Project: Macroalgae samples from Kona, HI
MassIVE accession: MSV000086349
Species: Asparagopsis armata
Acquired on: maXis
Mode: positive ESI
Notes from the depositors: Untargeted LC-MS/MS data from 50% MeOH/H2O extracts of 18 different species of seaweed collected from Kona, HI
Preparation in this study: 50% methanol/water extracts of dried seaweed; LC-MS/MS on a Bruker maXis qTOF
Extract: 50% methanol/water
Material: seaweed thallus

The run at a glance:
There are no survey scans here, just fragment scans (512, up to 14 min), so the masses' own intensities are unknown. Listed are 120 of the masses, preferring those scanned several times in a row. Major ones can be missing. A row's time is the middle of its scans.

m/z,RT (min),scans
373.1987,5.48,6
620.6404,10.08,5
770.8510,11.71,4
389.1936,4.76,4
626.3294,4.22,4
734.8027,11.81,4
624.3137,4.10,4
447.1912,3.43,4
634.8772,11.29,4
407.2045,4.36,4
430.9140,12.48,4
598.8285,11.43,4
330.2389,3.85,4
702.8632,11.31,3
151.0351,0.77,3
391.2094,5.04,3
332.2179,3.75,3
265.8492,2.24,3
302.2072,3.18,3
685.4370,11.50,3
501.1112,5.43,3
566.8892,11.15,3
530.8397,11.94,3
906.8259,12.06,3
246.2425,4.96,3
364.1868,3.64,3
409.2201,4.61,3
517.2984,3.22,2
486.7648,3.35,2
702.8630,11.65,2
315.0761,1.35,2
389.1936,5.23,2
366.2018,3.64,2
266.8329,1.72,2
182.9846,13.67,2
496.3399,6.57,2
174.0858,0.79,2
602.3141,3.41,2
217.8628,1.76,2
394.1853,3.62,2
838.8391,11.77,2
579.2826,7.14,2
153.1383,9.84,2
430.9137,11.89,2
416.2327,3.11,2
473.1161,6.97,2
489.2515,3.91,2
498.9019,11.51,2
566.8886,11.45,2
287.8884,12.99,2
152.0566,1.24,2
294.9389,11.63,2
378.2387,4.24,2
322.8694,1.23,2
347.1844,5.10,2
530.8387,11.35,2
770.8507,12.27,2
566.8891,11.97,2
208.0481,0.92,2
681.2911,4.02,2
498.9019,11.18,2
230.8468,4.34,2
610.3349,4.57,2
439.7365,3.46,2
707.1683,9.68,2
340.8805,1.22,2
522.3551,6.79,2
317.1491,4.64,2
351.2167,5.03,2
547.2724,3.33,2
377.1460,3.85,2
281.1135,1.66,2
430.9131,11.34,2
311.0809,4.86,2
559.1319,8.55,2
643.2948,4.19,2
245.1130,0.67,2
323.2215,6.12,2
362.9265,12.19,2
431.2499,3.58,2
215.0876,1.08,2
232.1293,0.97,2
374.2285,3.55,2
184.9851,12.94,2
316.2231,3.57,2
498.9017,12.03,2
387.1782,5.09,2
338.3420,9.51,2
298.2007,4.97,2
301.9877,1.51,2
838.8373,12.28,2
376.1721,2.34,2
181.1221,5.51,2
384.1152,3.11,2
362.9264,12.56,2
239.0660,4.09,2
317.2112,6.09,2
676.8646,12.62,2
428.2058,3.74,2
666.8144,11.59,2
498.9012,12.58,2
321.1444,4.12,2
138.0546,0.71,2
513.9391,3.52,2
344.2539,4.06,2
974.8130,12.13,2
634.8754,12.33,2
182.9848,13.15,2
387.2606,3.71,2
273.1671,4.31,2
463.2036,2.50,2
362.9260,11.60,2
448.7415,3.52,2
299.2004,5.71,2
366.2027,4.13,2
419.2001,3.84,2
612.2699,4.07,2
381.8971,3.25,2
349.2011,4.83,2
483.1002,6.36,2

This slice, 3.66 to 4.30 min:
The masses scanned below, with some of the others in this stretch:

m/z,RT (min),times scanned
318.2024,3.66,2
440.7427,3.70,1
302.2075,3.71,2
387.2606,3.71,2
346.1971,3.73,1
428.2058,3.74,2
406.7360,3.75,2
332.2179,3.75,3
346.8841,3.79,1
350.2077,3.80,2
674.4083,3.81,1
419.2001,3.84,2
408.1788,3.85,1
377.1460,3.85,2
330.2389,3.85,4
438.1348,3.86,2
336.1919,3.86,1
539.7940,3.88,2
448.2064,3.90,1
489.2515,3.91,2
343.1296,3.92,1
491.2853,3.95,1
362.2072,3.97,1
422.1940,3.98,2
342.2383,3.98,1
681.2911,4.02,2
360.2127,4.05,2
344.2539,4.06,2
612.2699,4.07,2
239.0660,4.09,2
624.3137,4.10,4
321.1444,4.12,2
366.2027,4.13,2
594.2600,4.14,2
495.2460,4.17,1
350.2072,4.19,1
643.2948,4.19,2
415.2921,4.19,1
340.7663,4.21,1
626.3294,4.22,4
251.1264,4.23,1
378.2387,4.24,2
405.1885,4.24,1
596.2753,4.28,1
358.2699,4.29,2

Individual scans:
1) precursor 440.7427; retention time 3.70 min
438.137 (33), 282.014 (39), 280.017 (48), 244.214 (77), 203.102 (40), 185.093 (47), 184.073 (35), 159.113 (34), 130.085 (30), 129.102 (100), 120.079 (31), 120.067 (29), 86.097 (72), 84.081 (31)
By mass alone: 159.113 C7H15N2O2+, 86.097 C5H12N+, 84.081 C5H10N+.

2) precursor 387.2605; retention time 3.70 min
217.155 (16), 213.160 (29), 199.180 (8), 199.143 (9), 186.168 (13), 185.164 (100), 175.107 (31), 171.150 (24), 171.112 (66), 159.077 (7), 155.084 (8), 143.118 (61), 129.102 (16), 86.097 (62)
Likely formula C18H34N4O5 ([M+H]+, ion C18H35N4O5+). Estimated probability 0.96. Likely class: Polypeptides.
Assigned peaks: 217.155 = C10H21N2O3+; 213.160 = C11H21N2O2+; 199.180 = C11H23N2O+; 185.164 = C10H21N2O+; 175.107 = C7H15N2O3+; 171.150 = C9H19N2O+; 171.112 = C8H15N2O2+; 143.118 = C7H15N2O+; 129.102 = C6H13N2O+; 86.097 = C5H12N+

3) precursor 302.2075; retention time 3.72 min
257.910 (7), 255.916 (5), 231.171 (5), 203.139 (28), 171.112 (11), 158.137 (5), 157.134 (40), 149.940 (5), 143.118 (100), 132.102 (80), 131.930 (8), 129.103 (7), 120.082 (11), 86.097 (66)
Likely formula C14H27N3O4 ([M+H]+, ion C14H28N3O4+). Estimated probability 0.96.
Possible structures for C14H27N3O4 [M+H]+ (probability): Ala-Val-Leu, CC(C)CC(NC(=O)C(NC(=O)C(C)N)C(C)C)C(=O)O (0.09); Ala-Val-Ile, CCC(C)C(NC(=O)C(NC(=O)C(C)N)C(C)C)C(=O)O (0.06); none of these (0.85)
Assigned peaks: 231.171 = C11H23N2O3+ (C3H5NO lost); 203.139 = C9H19N2O3+ (C5H9NO lost); 171.112 = C8H15N2O2+; 157.134 = C8H17N2O+; 143.118 = C7H15N2O+; 132.102 = C6H14NO2+; 129.103 = C6H13N2O+; 86.097 = C5H12N+

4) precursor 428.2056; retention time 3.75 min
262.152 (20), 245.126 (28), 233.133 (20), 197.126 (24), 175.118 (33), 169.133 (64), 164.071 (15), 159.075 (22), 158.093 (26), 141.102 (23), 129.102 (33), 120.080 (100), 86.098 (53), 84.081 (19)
By mass alone: 141.102 C7H13N2O+, 129.102 C6H13N2O+, 120.080 C8H10N+, 84.081 C5H10N+.

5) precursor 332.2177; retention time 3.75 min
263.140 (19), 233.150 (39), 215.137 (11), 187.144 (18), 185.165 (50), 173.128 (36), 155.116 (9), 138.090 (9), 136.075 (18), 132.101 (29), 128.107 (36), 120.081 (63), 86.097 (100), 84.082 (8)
Likely formula C15H29N3O5 ([M+H]+, ion C15H30N3O5+). Estimated probability 0.98.
Possible structures for C15H29N3O5 [M+H]+ (probability): Ser-Ile-Ile, CCC(C)C(NC(=O)C(NC(=O)C(N)CO)C(C)CC)C(=O)O (0.09); Val-Thr-Ile, CCC(C)C(NC(=O)C(NC(=O)C(N)C(C)C)C(C)O)C(=O)O (0.04); Ser-Ile-Leu, CCC(C)C(NC(=O)C(N)CO)C(=O)NC(CC(C)C)C(=O)O (0.03); none of these (0.84)
Assigned peaks: 233.150 = C10H21N2O4+ (C5H9NO lost); 187.144 = C9H19N2O2+; 185.165 = C10H21N2O+; 173.128 = C8H17N2O2+; 136.075 = C8H10NO+; 132.101 = C6H14NO2+; 128.107 = C7H14NO+; 120.081 = C8H10N+; 86.097 = C5H12N+

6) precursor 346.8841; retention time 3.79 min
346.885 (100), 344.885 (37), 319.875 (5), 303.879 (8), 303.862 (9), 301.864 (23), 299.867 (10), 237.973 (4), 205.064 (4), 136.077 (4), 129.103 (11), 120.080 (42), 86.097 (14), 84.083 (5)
Losses from the precursor: HNCO to 303.879. By mass alone: 129.103 C6H13N2O+, 120.080 C8H10N+, 86.097 C5H12N+.

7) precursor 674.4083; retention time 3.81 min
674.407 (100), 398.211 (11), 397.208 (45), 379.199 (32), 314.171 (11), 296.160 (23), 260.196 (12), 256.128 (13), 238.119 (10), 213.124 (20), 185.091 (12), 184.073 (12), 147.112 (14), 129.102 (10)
By mass alone: 147.112 C6H15N2O2+.

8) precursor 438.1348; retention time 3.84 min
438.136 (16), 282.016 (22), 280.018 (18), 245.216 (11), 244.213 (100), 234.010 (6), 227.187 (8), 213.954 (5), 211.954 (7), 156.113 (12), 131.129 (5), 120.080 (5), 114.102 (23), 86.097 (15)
By mass alone: 156.113 C7H14N3O+, 114.102 C5H12N3+, 86.097 C5H12N+.

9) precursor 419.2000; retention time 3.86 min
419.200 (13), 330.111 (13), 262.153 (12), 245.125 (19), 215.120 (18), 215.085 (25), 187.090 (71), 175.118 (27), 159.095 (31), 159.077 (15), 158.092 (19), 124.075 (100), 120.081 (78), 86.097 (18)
By mass alone: 159.077 C6H11N2O3+, 158.092 C6H12N3O2+, 120.081 C8H10N+, 86.097 C5H12N+.

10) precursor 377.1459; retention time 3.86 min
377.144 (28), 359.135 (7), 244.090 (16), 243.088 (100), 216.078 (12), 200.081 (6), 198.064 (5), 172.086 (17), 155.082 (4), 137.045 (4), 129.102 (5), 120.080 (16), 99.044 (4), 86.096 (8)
Best structure, with high confidence: Riboflavin, Cc1cc2nc3c(=O)[nH]c(=O)nc-3n(CC(O)C(O)C(O)CO)c2cc1C (C17H20N4O6, [M+H]+). Estimated probability 0.90. Likely class: Pteridines and derivatives.
Possible structures for C17H20N4O6 [M+H]+ (probability): Riboflavin, Cc1cc2nc3c(=O)[nH]c(=O)nc-3n(CC(O)C(O)C(O)CO)c2cc1C (0.90); none of these (0.10)
Assigned peaks: 377.144 = C17H21N4O6+ precursor; 359.135 = C17H19N4O5+ (H2O lost); 243.088 = C12H11N4O2+ from *n1c2nc(=O)[nH]c(=O)c-2nc2cc(C)c(C)cc21; 216.078 = C13H12O3+•; 200.081 = C11H10N3O+; 172.086 = C10H10N3+; 129.102 = C6H13N2O+; 86.096 = C5H12N+

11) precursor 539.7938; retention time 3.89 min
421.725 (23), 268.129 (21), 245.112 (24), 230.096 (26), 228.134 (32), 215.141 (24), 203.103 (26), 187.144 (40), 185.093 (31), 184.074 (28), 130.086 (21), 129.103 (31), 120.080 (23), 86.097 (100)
By mass alone: 129.103 C6H13N2O+.

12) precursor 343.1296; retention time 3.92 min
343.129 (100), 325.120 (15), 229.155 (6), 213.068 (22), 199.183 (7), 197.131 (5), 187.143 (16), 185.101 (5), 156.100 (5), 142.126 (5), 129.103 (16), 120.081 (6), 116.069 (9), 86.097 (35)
Losses from the precursor: H2O to 325.120. By mass alone: 120.081 C8H10N+, 86.097 C5H12N+.

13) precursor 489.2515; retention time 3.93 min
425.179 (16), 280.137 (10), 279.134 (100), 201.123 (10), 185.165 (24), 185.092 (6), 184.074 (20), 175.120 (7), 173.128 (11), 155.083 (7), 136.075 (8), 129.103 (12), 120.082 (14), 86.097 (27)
By mass alone: 129.103 C6H13N2O+, 86.097 C5H12N+.

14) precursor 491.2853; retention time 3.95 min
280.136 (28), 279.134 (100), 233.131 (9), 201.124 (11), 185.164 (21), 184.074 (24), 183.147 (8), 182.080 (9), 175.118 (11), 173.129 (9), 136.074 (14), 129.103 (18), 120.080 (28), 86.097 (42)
By mass alone: 129.103 C6H13N2O+, 120.080 C8H10N+, 86.097 C5H12N+.

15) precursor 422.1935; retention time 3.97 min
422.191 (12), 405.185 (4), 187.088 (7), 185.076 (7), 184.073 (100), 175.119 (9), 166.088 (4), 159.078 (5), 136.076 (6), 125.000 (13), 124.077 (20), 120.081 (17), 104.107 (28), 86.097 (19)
By mass alone: 136.076 C8H10NO+, 120.081 C8H10N+, 104.107 C5H14NO+, 86.097 C5H12N+.

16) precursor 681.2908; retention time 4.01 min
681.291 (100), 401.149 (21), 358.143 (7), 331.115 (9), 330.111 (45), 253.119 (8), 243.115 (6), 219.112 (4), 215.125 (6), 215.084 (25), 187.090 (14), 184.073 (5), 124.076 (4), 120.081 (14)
By mass alone: 124.076 C7H10NO+, 120.081 C8H10N+.

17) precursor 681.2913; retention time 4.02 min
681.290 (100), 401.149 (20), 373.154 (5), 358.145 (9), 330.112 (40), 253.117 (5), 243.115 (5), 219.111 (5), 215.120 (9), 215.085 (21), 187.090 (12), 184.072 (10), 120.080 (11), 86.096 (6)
By mass alone: 120.080 C8H10N+, 86.096 C5H12N+.

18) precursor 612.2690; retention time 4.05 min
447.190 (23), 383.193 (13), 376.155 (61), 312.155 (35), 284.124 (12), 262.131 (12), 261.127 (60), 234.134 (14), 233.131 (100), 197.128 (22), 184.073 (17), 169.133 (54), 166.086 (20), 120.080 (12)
Likely formula C27H41N5O9S ([M+H]+, ion C27H42N5O9S+). Estimated probability 0.92. Likely class: Carboxylic acids and derivatives.
Assigned peaks: 383.193 = C17H27N4O6+; 376.155 = C15H26N3O6S+; 312.155 = C14H22N3O5+; 284.124 = C12H18N3O5+; 233.131 = C10H21N2O2S+; 197.128 = C10H17N2O2+; 169.133 = C9H17N2O+; 166.086 = C9H12NO2+; 120.080 = C8H10N+

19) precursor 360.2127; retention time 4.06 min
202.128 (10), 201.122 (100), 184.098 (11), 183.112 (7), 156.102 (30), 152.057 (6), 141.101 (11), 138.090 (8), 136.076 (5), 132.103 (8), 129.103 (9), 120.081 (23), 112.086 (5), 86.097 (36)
Likely formula C16H29N3O6 ([M+H]+, ion C16H30N3O6+). Estimated probability 0.96. Likely class: Polypeptides.
Possible structures for C16H29N3O6 [M+H]+ (probability): Asp-Ile-Ile, CCC(C)C(NC(=O)C(NC(=O)C(N)CC(=O)O)C(C)CC)C(=O)O (0.11); Asp-Leu-Ile, CCC(C)C(NC(=O)C(CC(C)C)NC(=O)C(N)CC(=O)O)C(=O)O (0.08); Asp-Leu-Leu, CC(C)CC(NC(=O)C(CC(C)C)NC(=O)C(N)CC(=O)O)C(=O)O (0.07); Asp-Ile-Leu, CCC(C)C(NC(=O)C(N)CC(=O)O)C(=O)NC(CC(C)C)C(=O)O (0.07); none of these (0.67)
Assigned peaks: 201.122 = C9H17N2O3+; 183.112 = C9H15N2O2+; 156.102 = C8H14NO2+; 141.101 = C7H13N2O+; 136.076 = C8H10NO+; 129.103 = C6H13N2O+; 120.081 = C8H10N+; 112.086 = C5H10N3+; 86.097 = C5H12N+

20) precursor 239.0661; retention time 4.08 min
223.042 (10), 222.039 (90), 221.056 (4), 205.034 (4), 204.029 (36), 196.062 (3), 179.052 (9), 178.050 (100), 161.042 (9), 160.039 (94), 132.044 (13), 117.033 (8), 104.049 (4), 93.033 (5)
Likely formula C10H7NO5 ([M+NH4]+, ion C10H11N2O5+). Estimated probability 0.84.
Assigned peaks: 222.039 = C10H8NO5+ (NH3 lost); 204.029 = C10H6NO4+ (H2O + NH3 lost); 178.050 = C9H8NO3+ (CH3NO2 lost); 160.039 = C9H6NO2+ (CH5NO3 lost); 132.044 = C8H6NO+; 117.033 = C8H5O+; 104.049 = C7H6N+; 93.033 = C6H5O+

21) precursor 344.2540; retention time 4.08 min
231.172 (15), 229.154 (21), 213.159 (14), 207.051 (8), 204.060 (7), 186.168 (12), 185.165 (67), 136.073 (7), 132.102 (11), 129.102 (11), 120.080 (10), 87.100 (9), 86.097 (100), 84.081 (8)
[M+H]+ of C17H33N3O4; a weak lead is Leu-Val-Ile, CCC(C)C(NC(=O)C(NC(=O)C(N)CC(C)C)C(C)C)C(=O)O or something close to it. Estimated probability 0.51.
Assigned peaks: 231.172 = C14H21N3+•; 229.154 = C11H21N2O3+; 185.165 = C10H21N2O+; 132.102 = C6H14NO2+; 129.102 = C6H13N2O+; 120.080 = C8H10N+; 86.097 = C5H12N+; 84.081 = C5H10N+

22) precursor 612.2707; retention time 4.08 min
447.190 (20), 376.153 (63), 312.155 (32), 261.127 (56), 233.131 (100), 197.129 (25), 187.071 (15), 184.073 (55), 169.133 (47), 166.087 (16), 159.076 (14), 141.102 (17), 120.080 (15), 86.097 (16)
Candidate ion formulas, none certain: C35H38N3O7+ 0.11. By mass alone: 166.087 C9H12NO2+, 159.076 C6H11N2O3+, 86.097 C5H12N+.

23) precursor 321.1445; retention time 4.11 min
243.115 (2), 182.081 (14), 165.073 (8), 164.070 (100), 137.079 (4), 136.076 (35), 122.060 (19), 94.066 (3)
Composition C16H21N2O5+; not identified further. Estimated probability 0.98.
Assigned peaks: 182.081 = C9H12NO3+; 164.070 = C9H10NO2+; 136.076 = C8H10NO+; 122.060 = C7H8NO+

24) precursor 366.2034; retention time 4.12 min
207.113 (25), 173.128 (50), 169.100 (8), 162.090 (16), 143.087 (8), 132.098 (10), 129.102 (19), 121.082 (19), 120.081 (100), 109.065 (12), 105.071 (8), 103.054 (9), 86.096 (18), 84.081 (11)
Likely formula C18H27N3O5 ([M+H]+, ion C18H28N3O5+). Estimated probability 0.77.
Possible structures for C18H27N3O5 [M+H]+ (probability): Phe-Ser-Ile, CCC(C)C(NC(=O)C(CO)NC(=O)C(N)Cc1ccccc1)C(=O)O (0.10); Ser-Phe-Leu, CC(C)CC(NC(=O)C(Cc1ccccc1)NC(=O)C(N)CO)C(=O)O (0.10); Ser-Leu-Phe, CC(C)CC(NC(=O)C(N)CO)C(=O)NC(Cc1ccccc1)C(=O)O (0.09); Leu-Ser-Phe, CC(C)CC(N)C(=O)NC(CO)C(=O)NC(Cc1ccccc1)C(=O)O (0.07); Ser-Phe-Ile, CCC(C)C(NC(=O)C(Cc1ccccc1)NC(=O)C(N)CO)C(=O)O (0.06); none of these (0.58)
Assigned peaks: 207.113 = C11H15N2O2+; 173.128 = C8H17N2O2+; 169.100 = C13H13+; 129.102 = C6H13N2O+; 120.081 = C8H10N+; 109.065 = C7H9O+; 103.054 = C8H7+; 86.096 = C5H12N+; 84.081 = C5H10N+

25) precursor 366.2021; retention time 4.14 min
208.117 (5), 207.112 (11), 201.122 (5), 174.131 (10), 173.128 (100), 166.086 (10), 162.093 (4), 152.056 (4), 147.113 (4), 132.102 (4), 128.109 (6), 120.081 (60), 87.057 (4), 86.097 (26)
[M+H]+ of C18H27N3O5; a weak lead is Ser-Leu-Phe, CC(C)CC(NC(=O)C(N)CO)C(=O)NC(Cc1ccccc1)C(=O)O or something close to it. Estimated probability 0.52. Likely class: Polypeptides.
Possible structures for C18H27N3O5 [M+H]+ (probability): Ser-Leu-Phe, CC(C)CC(NC(=O)C(N)CO)C(=O)NC(Cc1ccccc1)C(=O)O (0.26); Ser-Ile-Phe, CCC(C)C(NC(=O)C(N)CO)C(=O)NC(Cc1ccccc1)C(=O)O (0.07); none of these (0.67)
Assigned peaks: 207.112 = C11H15N2O2+; 173.128 = C8H17N2O2+; 166.086 = C9H12NO2+; 152.056 = C4H10NO5+; 132.102 = C6H14NO2+; 120.081 = C8H10N+; 86.097 = C5H12N+

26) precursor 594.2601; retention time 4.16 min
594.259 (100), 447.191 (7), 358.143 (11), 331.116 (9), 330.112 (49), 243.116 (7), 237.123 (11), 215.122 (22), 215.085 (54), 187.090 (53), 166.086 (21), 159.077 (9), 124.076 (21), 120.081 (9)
Tentative composition C27H40N5O8S+. This ion alone may not settle the call. Estimated probability 0.53.
Assigned peaks: 594.259 = C27H40N5O8S+ precursor; 358.143 = C15H24N3O5S+; 330.112 = C13H20N3O5S+; 237.123 = C12H17N2O3+; 215.122 = C10H19N2OS+; 187.090 = C8H15N2OS+; 166.086 = C9H12NO2+; 159.077 = C6H11N2O3+; 124.076 = C7H10NO+; 120.081 = C8H10N+

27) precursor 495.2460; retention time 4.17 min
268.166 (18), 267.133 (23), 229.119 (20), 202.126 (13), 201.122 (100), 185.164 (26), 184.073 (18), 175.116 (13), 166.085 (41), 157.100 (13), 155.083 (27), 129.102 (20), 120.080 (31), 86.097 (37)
Likely formula C23H34N4O8 ([M+H]+, ion C23H35N4O8+). Estimated probability 0.94. Likely class: Polypeptides.
Assigned peaks: 268.166 = C13H22N3O3+; 267.133 = C13H19N2O4+; 229.119 = C10H17N2O4+; 201.122 = C9H17N2O3+; 185.164 = C10H21N2O+; 166.085 = C7H10N4O+•; 129.102 = C6H13N2O+; 120.080 = C8H10N+; 86.097 = C5H12N+

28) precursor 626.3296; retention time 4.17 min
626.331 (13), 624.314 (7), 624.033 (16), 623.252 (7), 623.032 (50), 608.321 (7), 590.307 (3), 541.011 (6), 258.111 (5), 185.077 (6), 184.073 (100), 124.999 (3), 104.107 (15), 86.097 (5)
Likely formula C28H52NO12P ([M+H]+, ion C28H53NO12P+). Estimated probability 0.86.
Assigned peaks: 626.331 = C28H53NO12P+ precursor; 608.321 = C28H51NO11P+ (H2O lost); 258.111 = C8H21NO6P+; 184.073 = C5H15NO4P+; 104.107 = C5H14NO+; 86.097 = C5H12N+

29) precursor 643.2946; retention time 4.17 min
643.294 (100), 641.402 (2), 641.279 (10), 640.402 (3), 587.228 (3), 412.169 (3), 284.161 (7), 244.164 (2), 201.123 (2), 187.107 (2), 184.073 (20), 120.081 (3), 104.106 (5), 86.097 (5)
By mass alone: 120.081 C8H10N+, 104.106 C5H14NO+, 86.097 C5H12N+.

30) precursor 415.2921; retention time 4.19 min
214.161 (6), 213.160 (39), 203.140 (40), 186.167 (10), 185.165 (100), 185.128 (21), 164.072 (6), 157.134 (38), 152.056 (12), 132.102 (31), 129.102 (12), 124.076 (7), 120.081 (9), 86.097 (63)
Likely formula C20H38N4O5 ([M+H]+, ion C20H39N4O5+). Estimated probability 0.76. Likely class: Polypeptides.
Assigned peaks: 213.160 = C11H21N2O2+; 203.140 = C9H19N2O3+; 185.165 = C10H21N2O+; 185.128 = C9H17N2O2+; 164.072 = C9H10NO2+; 157.134 = C8H17N2O+; 152.056 = C4H10NO5+; 132.102 = C6H14NO2+; 129.102 = C6H13N2O+; 124.076 = C7H10NO+; 120.081 = C8H10N+; 86.097 = C5H12N+

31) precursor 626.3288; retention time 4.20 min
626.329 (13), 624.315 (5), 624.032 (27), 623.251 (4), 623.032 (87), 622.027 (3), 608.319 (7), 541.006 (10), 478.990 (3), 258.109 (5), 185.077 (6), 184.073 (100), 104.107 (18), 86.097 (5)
Likely formula C28H52NO12P ([M+H]+, ion C28H53NO12P+). Estimated probability 0.87.
Assigned peaks: 626.329 = C28H53NO12P+ precursor; 608.319 = C28H51NO11P+ (H2O lost); 258.109 = C8H21NO6P+; 184.073 = C5H15NO4P+; 104.107 = C5H14NO+; 86.097 = C5H12N+

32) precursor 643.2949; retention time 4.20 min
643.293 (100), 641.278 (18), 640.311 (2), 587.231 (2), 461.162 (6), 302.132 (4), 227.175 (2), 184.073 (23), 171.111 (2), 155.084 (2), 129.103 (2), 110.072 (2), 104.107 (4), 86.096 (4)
By mass alone: 129.103 C6H13N2O+, 104.107 C5H14NO+, 86.096 C5H12N+.

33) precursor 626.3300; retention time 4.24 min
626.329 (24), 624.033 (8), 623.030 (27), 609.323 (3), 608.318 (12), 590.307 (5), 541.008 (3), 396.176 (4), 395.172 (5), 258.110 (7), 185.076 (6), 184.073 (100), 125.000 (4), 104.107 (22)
Likely formula C28H52NO12P ([M+H]+, ion C28H53NO12P+). Estimated probability 0.87.
Assigned peaks: 626.329 = C28H53NO12P+ precursor; 608.318 = C28H51NO11P+ (H2O lost); 590.307 = C28H49NO10P+ (2 H2O lost); 258.110 = C8H21NO6P+; 184.073 = C5H15NO4P+; 125.000 = C2H6O4P+; 104.107 = C5H14NO+

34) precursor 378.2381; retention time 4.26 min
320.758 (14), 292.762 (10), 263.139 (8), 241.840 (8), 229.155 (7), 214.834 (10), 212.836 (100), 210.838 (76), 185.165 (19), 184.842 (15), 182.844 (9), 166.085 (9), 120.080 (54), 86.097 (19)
By mass alone: 120.080 C8H10N+, 86.097 C5H12N+.

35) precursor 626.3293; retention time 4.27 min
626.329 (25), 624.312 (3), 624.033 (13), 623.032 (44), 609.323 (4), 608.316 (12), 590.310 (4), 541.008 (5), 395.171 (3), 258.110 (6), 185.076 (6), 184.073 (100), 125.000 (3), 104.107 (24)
Likely formula C28H52NO12P ([M+H]+, ion C28H53NO12P+). Estimated probability 0.87.
Assigned peaks: 626.329 = C28H53NO12P+ precursor; 590.310 = C28H49NO10P+ (2 H2O lost); 258.110 = C8H21NO6P+; 184.073 = C5H15NO4P+; 104.107 = C5H14NO+

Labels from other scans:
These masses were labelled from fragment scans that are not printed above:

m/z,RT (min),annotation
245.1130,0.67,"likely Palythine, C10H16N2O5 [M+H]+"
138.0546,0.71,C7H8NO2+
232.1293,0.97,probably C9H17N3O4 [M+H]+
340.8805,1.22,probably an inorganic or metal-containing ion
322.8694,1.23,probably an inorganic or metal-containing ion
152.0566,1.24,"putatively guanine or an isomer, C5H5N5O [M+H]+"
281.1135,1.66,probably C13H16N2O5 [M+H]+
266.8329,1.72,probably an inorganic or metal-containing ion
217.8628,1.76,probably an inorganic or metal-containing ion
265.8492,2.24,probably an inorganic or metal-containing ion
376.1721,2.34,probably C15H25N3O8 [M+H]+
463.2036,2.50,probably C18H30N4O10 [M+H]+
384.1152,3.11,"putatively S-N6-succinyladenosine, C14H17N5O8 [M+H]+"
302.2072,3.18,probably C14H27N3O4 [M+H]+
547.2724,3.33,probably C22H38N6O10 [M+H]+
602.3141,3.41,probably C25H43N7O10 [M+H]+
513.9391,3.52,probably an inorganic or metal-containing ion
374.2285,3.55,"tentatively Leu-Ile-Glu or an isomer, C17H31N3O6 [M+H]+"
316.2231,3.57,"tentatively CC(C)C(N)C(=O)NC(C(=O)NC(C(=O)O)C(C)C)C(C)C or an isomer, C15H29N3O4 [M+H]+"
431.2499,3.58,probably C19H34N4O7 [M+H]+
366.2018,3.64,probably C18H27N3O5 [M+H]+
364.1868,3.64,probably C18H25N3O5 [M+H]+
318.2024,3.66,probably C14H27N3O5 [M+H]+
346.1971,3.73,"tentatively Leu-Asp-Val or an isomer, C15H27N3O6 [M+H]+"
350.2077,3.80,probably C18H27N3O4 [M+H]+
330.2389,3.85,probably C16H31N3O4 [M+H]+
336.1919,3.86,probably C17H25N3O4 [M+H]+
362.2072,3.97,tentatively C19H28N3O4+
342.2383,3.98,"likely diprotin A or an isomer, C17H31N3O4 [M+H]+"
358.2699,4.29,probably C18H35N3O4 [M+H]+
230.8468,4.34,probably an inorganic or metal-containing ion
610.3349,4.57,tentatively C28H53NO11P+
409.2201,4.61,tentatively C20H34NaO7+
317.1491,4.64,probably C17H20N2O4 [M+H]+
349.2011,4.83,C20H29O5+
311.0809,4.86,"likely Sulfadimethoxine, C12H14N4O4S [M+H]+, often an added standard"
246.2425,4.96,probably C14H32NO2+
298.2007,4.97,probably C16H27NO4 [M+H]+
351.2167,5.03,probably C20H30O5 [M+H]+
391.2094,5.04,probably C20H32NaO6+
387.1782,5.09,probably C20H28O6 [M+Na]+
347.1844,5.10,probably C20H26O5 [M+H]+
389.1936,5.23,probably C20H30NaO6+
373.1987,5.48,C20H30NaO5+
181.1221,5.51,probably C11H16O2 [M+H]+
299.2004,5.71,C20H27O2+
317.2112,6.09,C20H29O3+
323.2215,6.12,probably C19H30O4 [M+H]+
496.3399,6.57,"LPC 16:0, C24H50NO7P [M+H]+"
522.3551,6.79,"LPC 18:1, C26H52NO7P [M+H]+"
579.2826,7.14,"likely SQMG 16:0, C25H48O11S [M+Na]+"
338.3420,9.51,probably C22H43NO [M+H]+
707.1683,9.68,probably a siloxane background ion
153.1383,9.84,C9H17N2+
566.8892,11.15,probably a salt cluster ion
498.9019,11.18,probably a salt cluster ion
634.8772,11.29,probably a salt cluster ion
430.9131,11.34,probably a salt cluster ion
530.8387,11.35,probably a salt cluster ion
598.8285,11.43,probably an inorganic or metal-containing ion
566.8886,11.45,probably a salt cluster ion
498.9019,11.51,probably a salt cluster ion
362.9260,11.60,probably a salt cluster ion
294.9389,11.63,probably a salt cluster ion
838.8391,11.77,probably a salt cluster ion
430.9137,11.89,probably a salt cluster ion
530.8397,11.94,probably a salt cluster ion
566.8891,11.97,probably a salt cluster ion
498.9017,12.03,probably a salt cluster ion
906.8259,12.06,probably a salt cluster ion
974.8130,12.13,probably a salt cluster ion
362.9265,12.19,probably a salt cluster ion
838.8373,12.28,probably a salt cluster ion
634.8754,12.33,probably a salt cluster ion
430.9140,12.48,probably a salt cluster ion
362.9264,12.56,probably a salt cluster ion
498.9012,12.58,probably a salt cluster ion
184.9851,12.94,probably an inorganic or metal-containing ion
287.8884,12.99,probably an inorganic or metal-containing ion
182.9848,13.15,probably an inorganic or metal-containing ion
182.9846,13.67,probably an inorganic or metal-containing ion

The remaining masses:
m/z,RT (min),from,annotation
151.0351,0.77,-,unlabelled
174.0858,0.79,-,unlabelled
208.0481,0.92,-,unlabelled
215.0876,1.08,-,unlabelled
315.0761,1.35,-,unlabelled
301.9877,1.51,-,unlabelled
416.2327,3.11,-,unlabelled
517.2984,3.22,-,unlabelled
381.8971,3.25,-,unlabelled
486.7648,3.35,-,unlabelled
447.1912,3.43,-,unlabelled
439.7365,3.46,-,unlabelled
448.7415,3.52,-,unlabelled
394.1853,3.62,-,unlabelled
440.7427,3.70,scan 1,unlabelled
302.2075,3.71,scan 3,probably C14H27N3O4 [M+H]+
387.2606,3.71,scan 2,probably C18H34N4O5 [M+H]+
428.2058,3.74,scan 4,unlabelled
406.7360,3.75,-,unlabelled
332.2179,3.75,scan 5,probably C15H29N3O5 [M+H]+
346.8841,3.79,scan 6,unlabelled
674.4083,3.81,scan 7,unlabelled
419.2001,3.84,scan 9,unlabelled
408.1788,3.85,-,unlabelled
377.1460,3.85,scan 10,"Riboflavin, C17H20N4O6 [M+H]+"
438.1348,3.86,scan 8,unlabelled
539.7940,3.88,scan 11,unlabelled
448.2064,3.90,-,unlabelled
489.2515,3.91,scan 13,unlabelled
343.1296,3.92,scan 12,unlabelled
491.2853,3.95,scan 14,unlabelled
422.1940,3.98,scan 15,unlabelled
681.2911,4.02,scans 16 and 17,unlabelled
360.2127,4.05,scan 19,probably C16H29N3O6 [M+H]+
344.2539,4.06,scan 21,"tentatively Leu-Val-Ile or an isomer, C17H33N3O4 [M+H]+"
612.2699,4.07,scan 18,probably C27H41N5O9S [M+H]+
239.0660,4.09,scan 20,probably C10H7NO5 [M+NH4]+
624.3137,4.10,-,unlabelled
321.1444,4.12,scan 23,C16H21N2O5+
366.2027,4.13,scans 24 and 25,"tentatively Ser-Leu-Phe or an isomer, C18H27N3O5 [M+H]+"
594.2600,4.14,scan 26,tentatively C27H40N5O8S+
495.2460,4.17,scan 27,probably C23H34N4O8 [M+H]+
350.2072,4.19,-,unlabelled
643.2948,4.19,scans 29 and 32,unlabelled
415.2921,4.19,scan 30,probably C20H38N4O5 [M+H]+
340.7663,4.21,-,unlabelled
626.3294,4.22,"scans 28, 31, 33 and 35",probably C28H52NO12P [M+H]+
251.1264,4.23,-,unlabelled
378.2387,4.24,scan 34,unlabelled
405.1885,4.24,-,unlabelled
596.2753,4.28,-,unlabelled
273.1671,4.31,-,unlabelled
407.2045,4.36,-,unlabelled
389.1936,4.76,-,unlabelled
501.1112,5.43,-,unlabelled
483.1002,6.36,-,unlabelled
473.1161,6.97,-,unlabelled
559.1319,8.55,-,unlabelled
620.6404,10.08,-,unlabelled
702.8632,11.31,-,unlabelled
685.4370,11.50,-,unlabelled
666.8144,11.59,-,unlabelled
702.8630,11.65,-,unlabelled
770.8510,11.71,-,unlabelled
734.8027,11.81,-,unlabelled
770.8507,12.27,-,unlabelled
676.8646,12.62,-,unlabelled